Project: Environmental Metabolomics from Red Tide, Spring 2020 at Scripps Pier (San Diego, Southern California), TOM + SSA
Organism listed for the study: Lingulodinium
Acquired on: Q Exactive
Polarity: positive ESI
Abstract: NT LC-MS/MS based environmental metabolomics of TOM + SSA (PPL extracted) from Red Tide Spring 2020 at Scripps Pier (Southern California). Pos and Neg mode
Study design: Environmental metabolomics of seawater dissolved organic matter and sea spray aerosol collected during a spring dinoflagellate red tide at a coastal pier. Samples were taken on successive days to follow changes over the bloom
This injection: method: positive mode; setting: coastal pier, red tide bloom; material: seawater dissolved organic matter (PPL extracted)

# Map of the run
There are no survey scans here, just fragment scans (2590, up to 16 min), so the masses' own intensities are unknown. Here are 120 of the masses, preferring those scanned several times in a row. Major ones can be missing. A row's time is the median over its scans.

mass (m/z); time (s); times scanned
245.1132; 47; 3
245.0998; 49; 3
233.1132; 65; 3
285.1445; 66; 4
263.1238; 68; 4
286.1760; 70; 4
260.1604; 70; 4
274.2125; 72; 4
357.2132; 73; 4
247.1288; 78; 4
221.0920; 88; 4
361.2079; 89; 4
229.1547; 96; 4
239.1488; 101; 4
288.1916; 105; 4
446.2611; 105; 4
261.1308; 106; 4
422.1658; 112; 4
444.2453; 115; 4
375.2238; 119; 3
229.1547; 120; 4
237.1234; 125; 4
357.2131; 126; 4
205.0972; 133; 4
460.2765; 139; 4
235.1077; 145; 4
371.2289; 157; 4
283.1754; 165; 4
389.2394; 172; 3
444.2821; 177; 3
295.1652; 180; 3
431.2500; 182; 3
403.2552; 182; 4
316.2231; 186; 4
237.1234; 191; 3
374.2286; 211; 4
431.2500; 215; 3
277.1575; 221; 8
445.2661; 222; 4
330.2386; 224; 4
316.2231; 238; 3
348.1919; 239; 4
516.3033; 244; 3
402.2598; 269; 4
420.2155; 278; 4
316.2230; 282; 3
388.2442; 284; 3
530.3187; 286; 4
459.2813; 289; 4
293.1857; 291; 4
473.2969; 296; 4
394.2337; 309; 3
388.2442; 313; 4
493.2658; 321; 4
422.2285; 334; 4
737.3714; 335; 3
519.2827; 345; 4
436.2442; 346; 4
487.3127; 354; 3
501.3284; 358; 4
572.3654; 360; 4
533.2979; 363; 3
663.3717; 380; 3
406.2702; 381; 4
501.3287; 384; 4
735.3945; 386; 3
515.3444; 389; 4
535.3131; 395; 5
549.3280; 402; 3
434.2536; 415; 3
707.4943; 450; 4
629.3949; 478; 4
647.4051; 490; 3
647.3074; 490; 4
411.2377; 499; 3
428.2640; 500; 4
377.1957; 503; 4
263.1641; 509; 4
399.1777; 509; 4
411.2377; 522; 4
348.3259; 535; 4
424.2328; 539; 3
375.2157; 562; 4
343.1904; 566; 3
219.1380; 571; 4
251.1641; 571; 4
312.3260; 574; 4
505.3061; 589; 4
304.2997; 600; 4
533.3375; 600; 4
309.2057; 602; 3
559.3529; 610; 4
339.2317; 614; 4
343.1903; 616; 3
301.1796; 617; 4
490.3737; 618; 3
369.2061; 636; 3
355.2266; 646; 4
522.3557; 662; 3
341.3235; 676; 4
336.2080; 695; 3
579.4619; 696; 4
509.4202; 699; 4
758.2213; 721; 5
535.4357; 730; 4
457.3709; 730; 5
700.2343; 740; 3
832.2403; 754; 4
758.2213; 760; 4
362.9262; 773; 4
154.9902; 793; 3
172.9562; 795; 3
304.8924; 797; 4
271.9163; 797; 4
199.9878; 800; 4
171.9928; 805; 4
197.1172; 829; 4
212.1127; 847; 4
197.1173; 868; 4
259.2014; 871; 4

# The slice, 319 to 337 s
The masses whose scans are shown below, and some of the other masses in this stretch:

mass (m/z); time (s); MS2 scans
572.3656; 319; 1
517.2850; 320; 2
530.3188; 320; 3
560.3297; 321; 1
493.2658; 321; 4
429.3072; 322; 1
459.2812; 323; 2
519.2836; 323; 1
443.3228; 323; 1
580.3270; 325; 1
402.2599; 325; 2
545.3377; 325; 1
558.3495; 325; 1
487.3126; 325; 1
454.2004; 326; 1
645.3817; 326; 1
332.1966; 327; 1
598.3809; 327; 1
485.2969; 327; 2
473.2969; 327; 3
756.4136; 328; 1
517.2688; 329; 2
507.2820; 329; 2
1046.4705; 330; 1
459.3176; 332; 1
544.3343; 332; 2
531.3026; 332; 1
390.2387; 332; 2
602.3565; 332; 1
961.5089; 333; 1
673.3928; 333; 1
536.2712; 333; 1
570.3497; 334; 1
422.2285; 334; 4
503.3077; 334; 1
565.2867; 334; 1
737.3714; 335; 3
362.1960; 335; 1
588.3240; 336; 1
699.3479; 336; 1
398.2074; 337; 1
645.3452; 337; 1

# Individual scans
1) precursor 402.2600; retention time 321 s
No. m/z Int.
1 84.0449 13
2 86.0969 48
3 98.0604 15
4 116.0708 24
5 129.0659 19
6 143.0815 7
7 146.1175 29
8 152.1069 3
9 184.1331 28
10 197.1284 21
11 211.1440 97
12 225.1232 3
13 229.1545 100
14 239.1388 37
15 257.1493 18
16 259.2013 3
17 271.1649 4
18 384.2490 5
Likely formula C19H35N3O6 ([M+H]+, ion C19H36N3O6+). Confidence 1.00.
Peaks: m/z 84.0449 C4H6NO+; m/z 86.0969 C5H12N+; m/z 98.0604 C5H8NO+; m/z 116.0708 C5H10NO2+; m/z 129.0659 C5H9N2O2+; m/z 143.0815 C6H11N2O2+; m/z 146.1175 C7H16NO2+; m/z 184.1331 C10H18NO2+; m/z 197.1284 C10H17N2O2+; m/z 211.1440 C11H19N2O2+; m/z 229.1545 C11H21N2O3+; m/z 239.1388 C12H19N2O3+; m/z 257.1493 C12H21N2O4+; m/z 271.1649 C13H23N2O4+; m/z 384.2490 C19H34N3O5+ (loss of H2O)

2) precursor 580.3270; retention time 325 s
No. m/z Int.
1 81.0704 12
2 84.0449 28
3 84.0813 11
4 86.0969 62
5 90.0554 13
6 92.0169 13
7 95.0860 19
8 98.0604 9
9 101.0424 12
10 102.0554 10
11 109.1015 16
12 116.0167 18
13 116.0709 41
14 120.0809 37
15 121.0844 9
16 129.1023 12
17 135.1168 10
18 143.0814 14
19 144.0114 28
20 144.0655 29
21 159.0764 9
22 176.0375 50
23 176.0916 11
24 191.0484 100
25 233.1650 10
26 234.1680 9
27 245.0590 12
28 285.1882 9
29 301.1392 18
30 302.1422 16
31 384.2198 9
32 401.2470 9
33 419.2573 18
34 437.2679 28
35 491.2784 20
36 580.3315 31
Low-mass fragments fit 159.0764 C6H11N2O3+, 144.0655 C6H10NO3+, 143.0814 C6H11N2O2+, 135.1168 C10H15+, 116.0709 C5H10NO2+, 109.1015 C8H13+, 102.0554 C4H8NO2+, 98.0604 C5H8NO+, 95.0860 C7H11+, 90.0554 C3H8NO2+, 86.0969 C5H12N+. Often a marker: 86.0969 (leucine or isoleucine immonium); isomers are possible.

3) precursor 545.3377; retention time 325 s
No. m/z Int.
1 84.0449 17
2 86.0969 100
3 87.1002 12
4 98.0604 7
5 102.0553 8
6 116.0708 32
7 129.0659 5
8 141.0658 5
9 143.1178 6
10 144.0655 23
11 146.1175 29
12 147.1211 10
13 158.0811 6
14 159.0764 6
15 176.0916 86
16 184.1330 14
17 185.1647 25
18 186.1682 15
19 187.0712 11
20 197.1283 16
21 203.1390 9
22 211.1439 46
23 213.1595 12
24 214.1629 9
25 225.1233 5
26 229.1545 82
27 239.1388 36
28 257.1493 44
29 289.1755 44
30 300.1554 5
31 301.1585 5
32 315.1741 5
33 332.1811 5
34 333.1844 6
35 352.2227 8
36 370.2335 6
Low-mass fragments fit 159.0764 C6H11N2O3+, 158.0811 C7H12NO3+, 146.1175 C7H16NO2+, 144.0655 C6H10NO3+, 143.1178 C7H15N2O+, 141.0658 C6H9N2O2+, 129.0659 C5H9N2O2+, 116.0708 C5H10NO2+, 102.0553 C4H8NO2+, 98.0604 C5H8NO+, 86.0969 C5H12N+, 84.0449 C4H6NO+. Often a marker: 86.0969 (leucine or isoleucine immonium), 84.0449 (glutamate or glutamine fragment); isomers are possible. Formula candidates: C34H45N2O4+, score 0.23.

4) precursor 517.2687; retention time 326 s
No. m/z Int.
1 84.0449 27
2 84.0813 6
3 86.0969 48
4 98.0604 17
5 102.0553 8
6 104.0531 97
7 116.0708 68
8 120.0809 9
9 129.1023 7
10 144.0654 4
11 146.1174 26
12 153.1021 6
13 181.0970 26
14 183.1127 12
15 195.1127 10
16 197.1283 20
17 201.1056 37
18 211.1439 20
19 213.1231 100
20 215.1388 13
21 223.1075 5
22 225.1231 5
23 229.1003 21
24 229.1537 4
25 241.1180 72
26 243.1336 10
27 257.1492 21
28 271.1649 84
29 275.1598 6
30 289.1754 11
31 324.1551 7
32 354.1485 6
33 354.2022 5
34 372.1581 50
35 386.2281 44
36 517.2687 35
Ion formula probably C23H41N4O7S+. Confidence 0.61.
Peaks: m/z 84.0449 C4H6NO+; m/z 84.0813 C5H10N+; m/z 86.0969 C5H12N+; m/z 98.0604 C5H8NO+; m/z 102.0553 C4H8NO2+; m/z 104.0531 C4H10NS+; m/z 116.0708 C5H10NO2+; m/z 144.0654 C6H10NO3+; m/z 146.1174 C7H16NO2+; m/z 153.1021 C8H13N2O+; m/z 181.0970 C9H13N2O2+; m/z 183.1127 C9H15N2O2+; m/z 195.1127 C10H15N2O2+; m/z 197.1283 C10H17N2O2+; m/z 201.1056 C9H17N2OS+; m/z 211.1439 C11H19N2O2+; m/z 213.1231 C10H17N2O3+; m/z 215.1388 C10H19N2O3+; m/z 223.1075 C11H15N2O3+; m/z 225.1231 C11H17N2O3+; m/z 229.1003 C10H17N2O2S+; m/z 241.1180 C11H17N2O4+; m/z 243.1336 C11H19N2O4+; m/z 257.1492 C12H21N2O4+; m/z 271.1649 C13H23N2O4+; m/z 275.1598 C12H23N2O5+; m/z 289.1754 C13H25N2O5+; m/z 324.1551 C15H22N3O5+; m/z 354.1485 C16H24N3O4S+; m/z 354.2022 C17H28N3O5+; m/z 372.1581 C16H26N3O5S+; m/z 386.2281 C18H32N3O6+; m/z 517.2687 C23H41N4O7S+ precursor

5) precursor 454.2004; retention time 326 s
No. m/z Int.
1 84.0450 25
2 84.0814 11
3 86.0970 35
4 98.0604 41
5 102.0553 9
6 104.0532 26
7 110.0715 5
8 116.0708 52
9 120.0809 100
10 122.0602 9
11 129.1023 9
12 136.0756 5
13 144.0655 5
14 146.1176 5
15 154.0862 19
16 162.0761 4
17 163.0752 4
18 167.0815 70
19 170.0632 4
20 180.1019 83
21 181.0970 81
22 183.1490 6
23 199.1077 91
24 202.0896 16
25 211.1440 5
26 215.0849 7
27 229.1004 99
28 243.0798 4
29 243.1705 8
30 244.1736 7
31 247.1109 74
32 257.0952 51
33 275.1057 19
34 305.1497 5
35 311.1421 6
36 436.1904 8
Likely formula C21H31N3O6S ([M+H]+, ion C21H32N3O6S+). Confidence 1.00.
Peaks: m/z 84.0450 C4H6NO+; m/z 84.0814 C5H10N+; m/z 86.0970 C5H12N+; m/z 98.0604 C5H8NO+; m/z 102.0553 C4H8NO2+; m/z 104.0532 C4H10NS+; m/z 110.0715 C5H8N3+; m/z 116.0708 C5H10NO2+; m/z 122.0602 C7H8NO+; m/z 136.0756 C8H10NO+; m/z 144.0655 C6H10NO3+; m/z 146.1176 C7H16NO2+; m/z 154.0862 C8H12NO2+; m/z 162.0761 C6H12NO4+; m/z 167.0815 C8H11N2O2+; m/z 180.1019 C10H14NO2+; m/z 181.0970 C9H13N2O2+; m/z 183.1490 C10H19N2O+; m/z 199.1077 C9H15N2O3+; m/z 202.0896 C9H16NO2S+; m/z 211.1440 C11H19N2O2+; m/z 243.1705 C12H23N2O3+; m/z 244.1736 C13H26NOS+; m/z 257.0952 C11H17N2O3S+; m/z 275.1057 C11H19N2O4S+; m/z 305.1497 C16H21N2O4+; m/z 311.1421 C15H23N2O3S+; m/z 436.1904 C21H30N3O5S+ (loss of H2O)

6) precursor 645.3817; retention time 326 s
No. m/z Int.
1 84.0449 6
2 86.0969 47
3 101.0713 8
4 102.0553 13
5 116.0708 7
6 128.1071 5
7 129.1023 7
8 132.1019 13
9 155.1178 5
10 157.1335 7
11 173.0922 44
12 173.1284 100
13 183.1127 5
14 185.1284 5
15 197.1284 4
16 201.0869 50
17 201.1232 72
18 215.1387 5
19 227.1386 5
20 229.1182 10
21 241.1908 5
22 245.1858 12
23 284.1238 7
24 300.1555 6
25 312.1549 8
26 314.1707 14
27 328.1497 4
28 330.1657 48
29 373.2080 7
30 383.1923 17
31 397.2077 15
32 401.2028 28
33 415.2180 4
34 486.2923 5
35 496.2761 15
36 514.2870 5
Likely formula C29H52N6O10 ([M+H]+, ion C29H53N6O10+). Confidence 0.99. Class: Carboxylic acids and derivatives.
Peaks: m/z 84.0449 C4H6NO+; m/z 86.0969 C5H12N+; m/z 101.0713 C4H9N2O+; m/z 102.0553 C4H8NO2+; m/z 116.0708 C5H10NO2+; m/z 128.1071 C7H14NO+; m/z 132.1019 C6H14NO2+; m/z 155.1178 C8H15N2O+; m/z 157.1335 C8H17N2O+; m/z 173.0922 C7H13N2O3+; m/z 173.1284 C8H17N2O2+; m/z 183.1127 C9H15N2O2+; m/z 185.1284 C9H17N2O2+; m/z 197.1284 C10H17N2O2+; m/z 201.0869 C8H13N2O4+; m/z 201.1232 C9H17N2O3+; m/z 215.1387 C10H19N2O3+; m/z 227.1386 C11H19N2O3+; m/z 229.1182 C10H17N2O4+; m/z 241.1908 C13H25N2O2+; m/z 245.1858 C12H25N2O3+; m/z 284.1238 C12H18N3O5+; m/z 300.1555 C13H22N3O5+; m/z 312.1549 C14H22N3O5+; m/z 314.1707 C14H24N3O5+; m/z 328.1497 C14H22N3O6+; m/z 330.1657 C14H24N3O6+; m/z 401.2028 C17H29N4O7+; m/z 415.2180 C18H31N4O7+; m/z 486.2923 C22H40N5O7+; m/z 496.2761 C23H38N5O7+; m/z 514.2870 C23H40N5O8+

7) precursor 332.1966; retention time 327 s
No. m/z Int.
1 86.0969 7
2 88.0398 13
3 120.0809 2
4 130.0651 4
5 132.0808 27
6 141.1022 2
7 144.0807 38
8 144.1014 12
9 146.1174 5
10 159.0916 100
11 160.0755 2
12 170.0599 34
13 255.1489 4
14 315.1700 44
Likely COC(=O)C(CC(C)C)NC(=O)C(N)Cc1c[nH]c2ccccc12 or a close isomer (C18H25N3O3, [M+H]+). Confidence 0.74. Class: Carboxylic acids and derivatives.
Peaks: m/z 86.0969 C5H12N+; m/z 88.0398 C3H6NO2+; m/z 130.0651 C9H8N+; m/z 132.0808 C9H10N+; m/z 144.0807 C10H10N+; m/z 144.1014 C7H14NO2+; m/z 146.1174 C7H16NO2+; m/z 159.0916 C10H11N2+; m/z 170.0599 C11H8NO+; m/z 315.1700 C18H23N2O3+ (loss of NH3)

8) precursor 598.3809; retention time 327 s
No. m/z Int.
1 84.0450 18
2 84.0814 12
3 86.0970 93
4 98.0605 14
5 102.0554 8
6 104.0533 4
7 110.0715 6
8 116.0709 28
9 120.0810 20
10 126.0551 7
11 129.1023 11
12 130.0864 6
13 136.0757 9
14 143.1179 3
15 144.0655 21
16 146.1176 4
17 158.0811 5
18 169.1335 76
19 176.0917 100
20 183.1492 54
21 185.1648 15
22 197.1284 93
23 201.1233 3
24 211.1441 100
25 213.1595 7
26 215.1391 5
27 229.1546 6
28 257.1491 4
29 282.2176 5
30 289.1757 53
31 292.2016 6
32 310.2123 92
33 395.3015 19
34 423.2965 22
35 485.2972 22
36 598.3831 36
Likely formula C29H51N5O8 ([M+H]+, ion C29H52N5O8+). Confidence 0.98.
Peaks: m/z 84.0450 C4H6NO+; m/z 84.0814 C5H10N+; m/z 86.0970 C5H12N+; m/z 98.0605 C5H8NO+; m/z 102.0554 C4H8NO2+; m/z 110.0715 C5H8N3+; m/z 116.0709 C5H10NO2+; m/z 126.0551 C6H8NO2+; m/z 130.0864 C6H12NO2+; m/z 136.0757 C8H10NO+; m/z 144.0655 C6H10NO3+; m/z 158.0811 C7H12NO3+; m/z 169.1335 C9H17N2O+; m/z 176.0917 C7H14NO4+; m/z 183.1492 C10H19N2O+; m/z 185.1648 C10H21N2O+; m/z 197.1284 C10H17N2O2+; m/z 211.1441 C11H19N2O2+; m/z 213.1595 C11H21N2O2+; m/z 215.1391 C10H19N2O3+; m/z 229.1546 C11H21N2O3+; m/z 257.1491 C12H21N2O4+; m/z 282.2176 C15H28N3O2+; m/z 289.1757 C13H25N2O5+; m/z 292.2016 C16H26N3O2+; m/z 310.2123 C16H28N3O3+; m/z 395.3015 C21H39N4O3+; m/z 485.2972 C23H41N4O7+; m/z 598.3831 C29H52N5O8+ precursor

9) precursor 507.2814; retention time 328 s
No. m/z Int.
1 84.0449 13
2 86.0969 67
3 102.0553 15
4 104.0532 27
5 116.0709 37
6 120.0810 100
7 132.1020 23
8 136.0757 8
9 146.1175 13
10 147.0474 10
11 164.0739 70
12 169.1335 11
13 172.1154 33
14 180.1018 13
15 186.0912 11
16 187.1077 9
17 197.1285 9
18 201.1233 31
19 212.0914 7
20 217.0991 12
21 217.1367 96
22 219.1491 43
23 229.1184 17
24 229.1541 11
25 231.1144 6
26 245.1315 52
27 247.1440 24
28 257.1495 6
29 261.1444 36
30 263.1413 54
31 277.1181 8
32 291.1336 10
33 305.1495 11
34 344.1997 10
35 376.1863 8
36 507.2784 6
Likely formula C25H38N4O7 ([M+H]+, ion C25H39N4O7+). This scan alone may not settle the call. Confidence 0.91.
Peaks: m/z 84.0449 C4H6NO+; m/z 86.0969 C5H12N+; m/z 102.0553 C4H8NO2+; m/z 116.0709 C5H10NO2+; m/z 132.1020 C6H14NO2+; m/z 136.0757 C8H10NO+; m/z 146.1175 C7H16NO2+; m/z 169.1335 C9H17N2O+; m/z 180.1018 C10H14NO2+; m/z 186.0912 C12H12NO+; m/z 187.1077 C8H15N2O3+; m/z 197.1285 C10H17N2O2+; m/z 201.1233 C9H17N2O3+; m/z 212.0914 C10H14NO4+; m/z 219.1491 C13H19N2O+; m/z 229.1184 C10H17N2O4+; m/z 229.1541 C11H21N2O3+; m/z 247.1440 C14H19N2O2+; m/z 257.1495 C12H21N2O4+; m/z 261.1444 C11H21N2O5+; m/z 263.1413 C17H17N3+•; m/z 277.1181 C14H17N2O4+; m/z 291.1336 C15H19N2O4+; m/z 305.1495 C16H21N2O4+; m/z 376.1863 C19H26N3O5+; m/z 507.2784 C25H39N4O7+ precursor

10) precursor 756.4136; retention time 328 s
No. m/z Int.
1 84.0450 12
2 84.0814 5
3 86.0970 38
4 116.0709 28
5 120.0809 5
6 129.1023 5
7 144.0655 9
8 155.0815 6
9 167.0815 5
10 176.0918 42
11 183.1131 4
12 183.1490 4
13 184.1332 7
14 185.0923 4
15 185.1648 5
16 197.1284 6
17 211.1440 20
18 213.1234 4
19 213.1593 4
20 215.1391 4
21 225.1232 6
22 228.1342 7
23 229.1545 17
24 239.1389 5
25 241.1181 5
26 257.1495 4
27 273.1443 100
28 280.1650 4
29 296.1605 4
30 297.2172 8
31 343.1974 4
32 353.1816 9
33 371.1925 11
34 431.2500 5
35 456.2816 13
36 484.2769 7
Low-mass fragments fit 167.0815 C8H11N2O2+, 155.0815 C7H11N2O2+, 144.0655 C6H10NO3+, 116.0709 C5H10NO2+.

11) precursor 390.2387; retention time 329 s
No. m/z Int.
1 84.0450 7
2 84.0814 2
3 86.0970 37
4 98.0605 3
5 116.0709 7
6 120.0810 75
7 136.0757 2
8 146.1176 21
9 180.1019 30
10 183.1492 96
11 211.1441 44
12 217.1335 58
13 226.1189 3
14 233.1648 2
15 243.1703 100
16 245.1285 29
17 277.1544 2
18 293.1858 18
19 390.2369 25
Likely formula C21H31N3O4 ([M+H]+, ion C21H32N3O4+). Confidence 0.99.
Peaks: m/z 84.0450 C4H6NO+; m/z 86.0970 C5H12N+; m/z 116.0709 C5H10NO2+; m/z 146.1176 C7H16NO2+; m/z 180.1019 C10H14NO2+; m/z 183.1492 C10H19N2O+; m/z 211.1441 C11H19N2O2+; m/z 217.1335 C13H17N2O+; m/z 243.1703 C12H23N2O3+; m/z 245.1285 C14H17N2O2+; m/z 293.1858 C16H25N2O3+ (loss of C5H7NO); m/z 390.2369 C21H32N3O4+ precursor

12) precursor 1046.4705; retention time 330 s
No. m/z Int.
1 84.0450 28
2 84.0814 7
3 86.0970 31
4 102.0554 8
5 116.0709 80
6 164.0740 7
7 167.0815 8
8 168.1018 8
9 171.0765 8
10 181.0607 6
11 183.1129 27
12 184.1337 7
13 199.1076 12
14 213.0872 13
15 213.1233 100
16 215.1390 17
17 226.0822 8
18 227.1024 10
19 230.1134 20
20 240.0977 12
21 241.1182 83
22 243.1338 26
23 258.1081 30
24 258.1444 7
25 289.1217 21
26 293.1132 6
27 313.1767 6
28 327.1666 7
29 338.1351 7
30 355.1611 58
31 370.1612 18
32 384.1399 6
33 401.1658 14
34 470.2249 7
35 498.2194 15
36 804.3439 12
Low-mass fragments fit 171.0765 C7H11N2O3+, 167.0815 C8H11N2O2+, 116.0709 C5H10NO2+, 102.0554 C4H8NO2+.

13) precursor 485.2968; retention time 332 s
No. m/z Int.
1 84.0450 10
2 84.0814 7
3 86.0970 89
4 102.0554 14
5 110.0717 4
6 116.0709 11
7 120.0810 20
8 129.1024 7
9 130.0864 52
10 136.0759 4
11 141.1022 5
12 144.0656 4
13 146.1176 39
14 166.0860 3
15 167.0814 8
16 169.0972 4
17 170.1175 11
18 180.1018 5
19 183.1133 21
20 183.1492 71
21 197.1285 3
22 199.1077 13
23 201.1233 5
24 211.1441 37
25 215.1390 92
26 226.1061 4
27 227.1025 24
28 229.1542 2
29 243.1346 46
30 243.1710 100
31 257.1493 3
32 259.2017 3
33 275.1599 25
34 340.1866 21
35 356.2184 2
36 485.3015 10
Likely formula C23H40N4O7 ([M+H]+, ion C23H41N4O7+). Confidence 0.81.
Peaks: m/z 84.0450 C4H6NO+; m/z 84.0814 C5H10N+; m/z 86.0970 C5H12N+; m/z 102.0554 C4H8NO2+; m/z 116.0709 C5H10NO2+; m/z 130.0864 C6H12NO2+; m/z 136.0759 C8H10NO+; m/z 141.1022 C7H13N2O+; m/z 146.1176 C7H16NO2+; m/z 167.0814 C8H11N2O2+; m/z 169.0972 C8H13N2O2+; m/z 170.1175 C9H16NO2+; m/z 180.1018 C10H14NO2+; m/z 183.1133 C9H15N2O2+; m/z 183.1492 C10H19N2O+; m/z 199.1077 C9H15N2O3+; m/z 201.1233 C9H17N2O3+; m/z 211.1441 C11H19N2O2+; m/z 215.1390 C10H19N2O3+; m/z 227.1025 C10H15N2O4+; m/z 243.1346 C11H19N2O4+; m/z 243.1710 C12H23N2O3+; m/z 275.1599 C12H23N2O5+; m/z 340.1866 C16H26N3O5+; m/z 485.3015 C23H41N4O7+ precursor

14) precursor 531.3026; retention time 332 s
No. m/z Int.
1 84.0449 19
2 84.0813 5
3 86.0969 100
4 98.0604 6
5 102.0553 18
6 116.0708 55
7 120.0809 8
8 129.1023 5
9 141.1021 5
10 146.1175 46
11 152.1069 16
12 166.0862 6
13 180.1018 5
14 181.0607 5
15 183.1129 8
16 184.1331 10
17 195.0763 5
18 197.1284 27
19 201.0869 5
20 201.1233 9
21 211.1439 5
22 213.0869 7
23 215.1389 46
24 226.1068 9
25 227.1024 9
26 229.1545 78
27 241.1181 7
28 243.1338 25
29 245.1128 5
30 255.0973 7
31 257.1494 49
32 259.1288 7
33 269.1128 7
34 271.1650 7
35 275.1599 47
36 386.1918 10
Ion formula probably C24H43N4O9+. This scan alone may not settle the call. Confidence 0.70.
Peaks: m/z 84.0449 C4H6NO+; m/z 84.0813 C5H10N+; m/z 86.0969 C5H12N+; m/z 98.0604 C5H8NO+; m/z 102.0553 C4H8NO2+; m/z 116.0708 C5H10NO2+; m/z 141.1021 C7H13N2O+; m/z 146.1175 C7H16NO2+; m/z 152.1069 C9H14NO+; m/z 166.0862 C9H12NO2+; m/z 180.1018 C10H14NO2+; m/z 181.0607 C8H9N2O3+; m/z 183.1129 C9H15N2O2+; m/z 184.1331 C10H18NO2+; m/z 195.0763 C9H11N2O3+; m/z 197.1284 C10H17N2O2+; m/z 201.0869 C8H13N2O4+; m/z 201.1233 C9H17N2O3+; m/z 211.1439 C11H19N2O2+; m/z 213.0869 C9H13N2O4+; m/z 215.1389 C10H19N2O3+; m/z 226.1068 C11H16NO4+; m/z 227.1024 C10H15N2O4+; m/z 229.1545 C11H21N2O3+; m/z 241.1181 C11H17N2O4+; m/z 243.1338 C11H19N2O4+; m/z 245.1128 C10H17N2O5+; m/z 255.0973 C11H15N2O5+; m/z 257.1494 C12H21N2O4+; m/z 259.1288 C11H19N2O5+; m/z 269.1128 C12H17N2O5+; m/z 271.1650 C13H23N2O4+; m/z 275.1599 C12H23N2O5+; m/z 386.1918 C17H28N3O7+

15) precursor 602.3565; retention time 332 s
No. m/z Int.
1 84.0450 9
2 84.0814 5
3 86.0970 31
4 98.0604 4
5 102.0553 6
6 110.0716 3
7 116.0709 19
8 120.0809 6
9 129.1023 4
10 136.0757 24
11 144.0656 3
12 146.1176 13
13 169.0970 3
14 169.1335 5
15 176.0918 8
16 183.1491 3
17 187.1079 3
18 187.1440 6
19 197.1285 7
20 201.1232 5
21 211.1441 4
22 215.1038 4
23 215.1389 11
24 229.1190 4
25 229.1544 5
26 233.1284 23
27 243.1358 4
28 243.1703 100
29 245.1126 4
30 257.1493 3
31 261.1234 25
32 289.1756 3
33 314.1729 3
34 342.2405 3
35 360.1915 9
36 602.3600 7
Low-mass fragments fit 169.1335 C9H17N2O+, 146.1176 C7H16NO2+, 136.0757 C8H10NO+, 116.0709 C5H10NO2+, 102.0553 C4H8NO2+. Often a marker: 136.0757 (tyrosine immonium); isomers are possible.

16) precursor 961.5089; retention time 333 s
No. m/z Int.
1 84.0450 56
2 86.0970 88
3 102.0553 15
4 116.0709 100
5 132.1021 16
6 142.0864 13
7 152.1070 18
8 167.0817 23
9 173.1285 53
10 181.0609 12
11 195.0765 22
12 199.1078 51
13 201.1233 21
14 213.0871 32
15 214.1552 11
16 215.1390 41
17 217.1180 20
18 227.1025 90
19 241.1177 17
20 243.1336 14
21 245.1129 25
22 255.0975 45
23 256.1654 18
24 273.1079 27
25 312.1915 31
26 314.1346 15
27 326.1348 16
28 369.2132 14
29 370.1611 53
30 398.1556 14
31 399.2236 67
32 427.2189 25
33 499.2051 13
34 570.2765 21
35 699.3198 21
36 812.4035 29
Low-mass fragments fit 173.1285 C8H17N2O2+, 167.0817 C8H11N2O2+, 152.1070 C9H14NO+, 142.0864 C7H12NO2+, 132.1021 C6H14NO2+, 116.0709 C5H10NO2+, 102.0553 C4H8NO2+.

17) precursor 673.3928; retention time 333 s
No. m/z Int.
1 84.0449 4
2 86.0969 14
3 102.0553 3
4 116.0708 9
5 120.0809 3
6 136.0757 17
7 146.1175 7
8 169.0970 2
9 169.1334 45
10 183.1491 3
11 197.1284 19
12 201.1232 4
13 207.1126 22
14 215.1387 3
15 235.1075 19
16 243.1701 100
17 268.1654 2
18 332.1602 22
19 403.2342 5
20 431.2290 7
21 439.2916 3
Low-mass fragments fit 169.1334 C9H17N2O+, 146.1175 C7H16NO2+, 136.0757 C8H10NO+, 116.0708 C5H10NO2+, 86.0969 C5H12N+. Often a marker: 136.0757 (tyrosine immonium); isomers are possible.

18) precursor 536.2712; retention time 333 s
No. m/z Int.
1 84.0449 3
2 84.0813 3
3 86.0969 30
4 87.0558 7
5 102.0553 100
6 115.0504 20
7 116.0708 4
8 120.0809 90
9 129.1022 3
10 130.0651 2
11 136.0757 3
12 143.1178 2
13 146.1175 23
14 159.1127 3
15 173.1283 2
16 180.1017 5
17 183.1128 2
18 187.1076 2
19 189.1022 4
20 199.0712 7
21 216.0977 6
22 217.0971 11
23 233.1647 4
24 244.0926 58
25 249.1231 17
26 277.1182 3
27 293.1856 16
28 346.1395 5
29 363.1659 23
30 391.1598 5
Ion formula probably C25H38N5O8+. Confidence 0.59.
Peaks: m/z 86.0969 C5H12N+; m/z 87.0558 C3H7N2O+; m/z 102.0553 C4H8NO2+; m/z 115.0504 C4H7N2O2+; m/z 146.1175 C7H16NO2+; m/z 180.1017 C10H14NO2+; m/z 189.1022 C11H13N2O+; m/z 199.0712 C8H11N2O4+; m/z 216.0977 C8H14N3O4+; m/z 217.0971 C12H13N2O2+; m/z 233.1647 C14H21N2O+; m/z 244.0926 C9H14N3O5+; m/z 249.1231 C13H17N2O3+; m/z 293.1856 C16H25N2O3+; m/z 346.1395 C17H20N3O5+; m/z 363.1659 C17H23N4O5+

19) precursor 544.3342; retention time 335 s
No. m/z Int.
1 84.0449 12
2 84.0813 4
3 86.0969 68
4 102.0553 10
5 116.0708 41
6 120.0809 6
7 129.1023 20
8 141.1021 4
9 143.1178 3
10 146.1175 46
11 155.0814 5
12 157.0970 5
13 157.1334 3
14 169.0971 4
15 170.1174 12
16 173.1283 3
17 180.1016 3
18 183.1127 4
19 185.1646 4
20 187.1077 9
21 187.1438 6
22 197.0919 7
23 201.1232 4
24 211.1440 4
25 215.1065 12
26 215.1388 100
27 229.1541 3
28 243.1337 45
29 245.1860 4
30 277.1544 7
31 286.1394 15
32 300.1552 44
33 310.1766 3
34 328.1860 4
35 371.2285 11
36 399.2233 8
Ion formula probably C25H46N5O8+. Confidence 0.59.
Peaks: m/z 84.0449 C4H6NO+; m/z 84.0813 C5H10N+; m/z 86.0969 C5H12N+; m/z 102.0553 C4H8NO2+; m/z 116.0708 C5H10NO2+; m/z 146.1175 C7H16NO2+; m/z 155.0814 C7H11N2O2+; m/z 157.0970 C7H13N2O2+; m/z 170.1174 C9H16NO2+; m/z 183.1127 C9H15N2O2+; m/z 185.1646 C10H21N2O+; m/z 187.1077 C8H15N2O3+; m/z 187.1438 C9H19N2O2+; m/z 197.0919 C9H13N2O3+; m/z 201.1232 C9H17N2O3+; m/z 215.1065 C14H15O2+; m/z 215.1388 C10H19N2O3+; m/z 243.1337 C11H19N2O4+; m/z 277.1544 C15H21N2O3+; m/z 286.1394 C12H20N3O5+; m/z 300.1552 C13H22N3O5+; m/z 371.2285 C17H31N4O5+; m/z 399.2233 C18H31N4O6+

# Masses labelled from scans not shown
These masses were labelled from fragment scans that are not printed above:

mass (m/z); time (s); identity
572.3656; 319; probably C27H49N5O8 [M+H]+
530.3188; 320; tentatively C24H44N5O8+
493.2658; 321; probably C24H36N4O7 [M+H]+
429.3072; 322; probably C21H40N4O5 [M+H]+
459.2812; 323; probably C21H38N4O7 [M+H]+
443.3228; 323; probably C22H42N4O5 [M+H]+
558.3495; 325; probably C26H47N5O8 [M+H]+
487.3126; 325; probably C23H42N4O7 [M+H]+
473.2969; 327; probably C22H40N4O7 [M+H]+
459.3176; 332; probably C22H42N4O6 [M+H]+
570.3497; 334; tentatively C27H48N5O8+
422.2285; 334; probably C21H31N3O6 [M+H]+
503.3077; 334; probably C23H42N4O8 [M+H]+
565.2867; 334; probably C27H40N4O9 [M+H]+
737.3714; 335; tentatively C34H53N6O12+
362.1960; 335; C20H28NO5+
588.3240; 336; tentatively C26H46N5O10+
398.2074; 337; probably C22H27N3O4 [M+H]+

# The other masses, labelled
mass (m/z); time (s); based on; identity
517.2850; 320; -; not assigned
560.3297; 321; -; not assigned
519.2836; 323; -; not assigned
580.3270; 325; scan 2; not assigned
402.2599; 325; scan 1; probably C19H35N3O6 [M+H]+
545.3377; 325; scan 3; not assigned
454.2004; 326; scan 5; probably C21H31N3O6S [M+H]+
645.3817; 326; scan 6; probably C29H52N6O10 [M+H]+
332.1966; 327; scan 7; likely COC(=O)C(CC(C)C)NC(=O)C(N)Cc1c[nH]c2ccccc12 or an isomer, C18H25N3O3 [M+H]+
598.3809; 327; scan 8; probably C29H51N5O8 [M+H]+
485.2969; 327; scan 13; probably C23H40N4O7 [M+H]+
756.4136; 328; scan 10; not assigned
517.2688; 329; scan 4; tentatively C23H41N4O7S+
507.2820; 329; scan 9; probably C25H38N4O7 [M+H]+
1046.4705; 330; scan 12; not assigned
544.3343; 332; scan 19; tentatively C25H46N5O8+
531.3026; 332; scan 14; tentatively C24H43N4O9+
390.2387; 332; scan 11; probably C21H31N3O4 [M+H]+
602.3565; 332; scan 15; not assigned
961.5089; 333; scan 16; not assigned
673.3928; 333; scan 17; not assigned
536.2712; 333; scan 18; tentatively C25H38N5O8+
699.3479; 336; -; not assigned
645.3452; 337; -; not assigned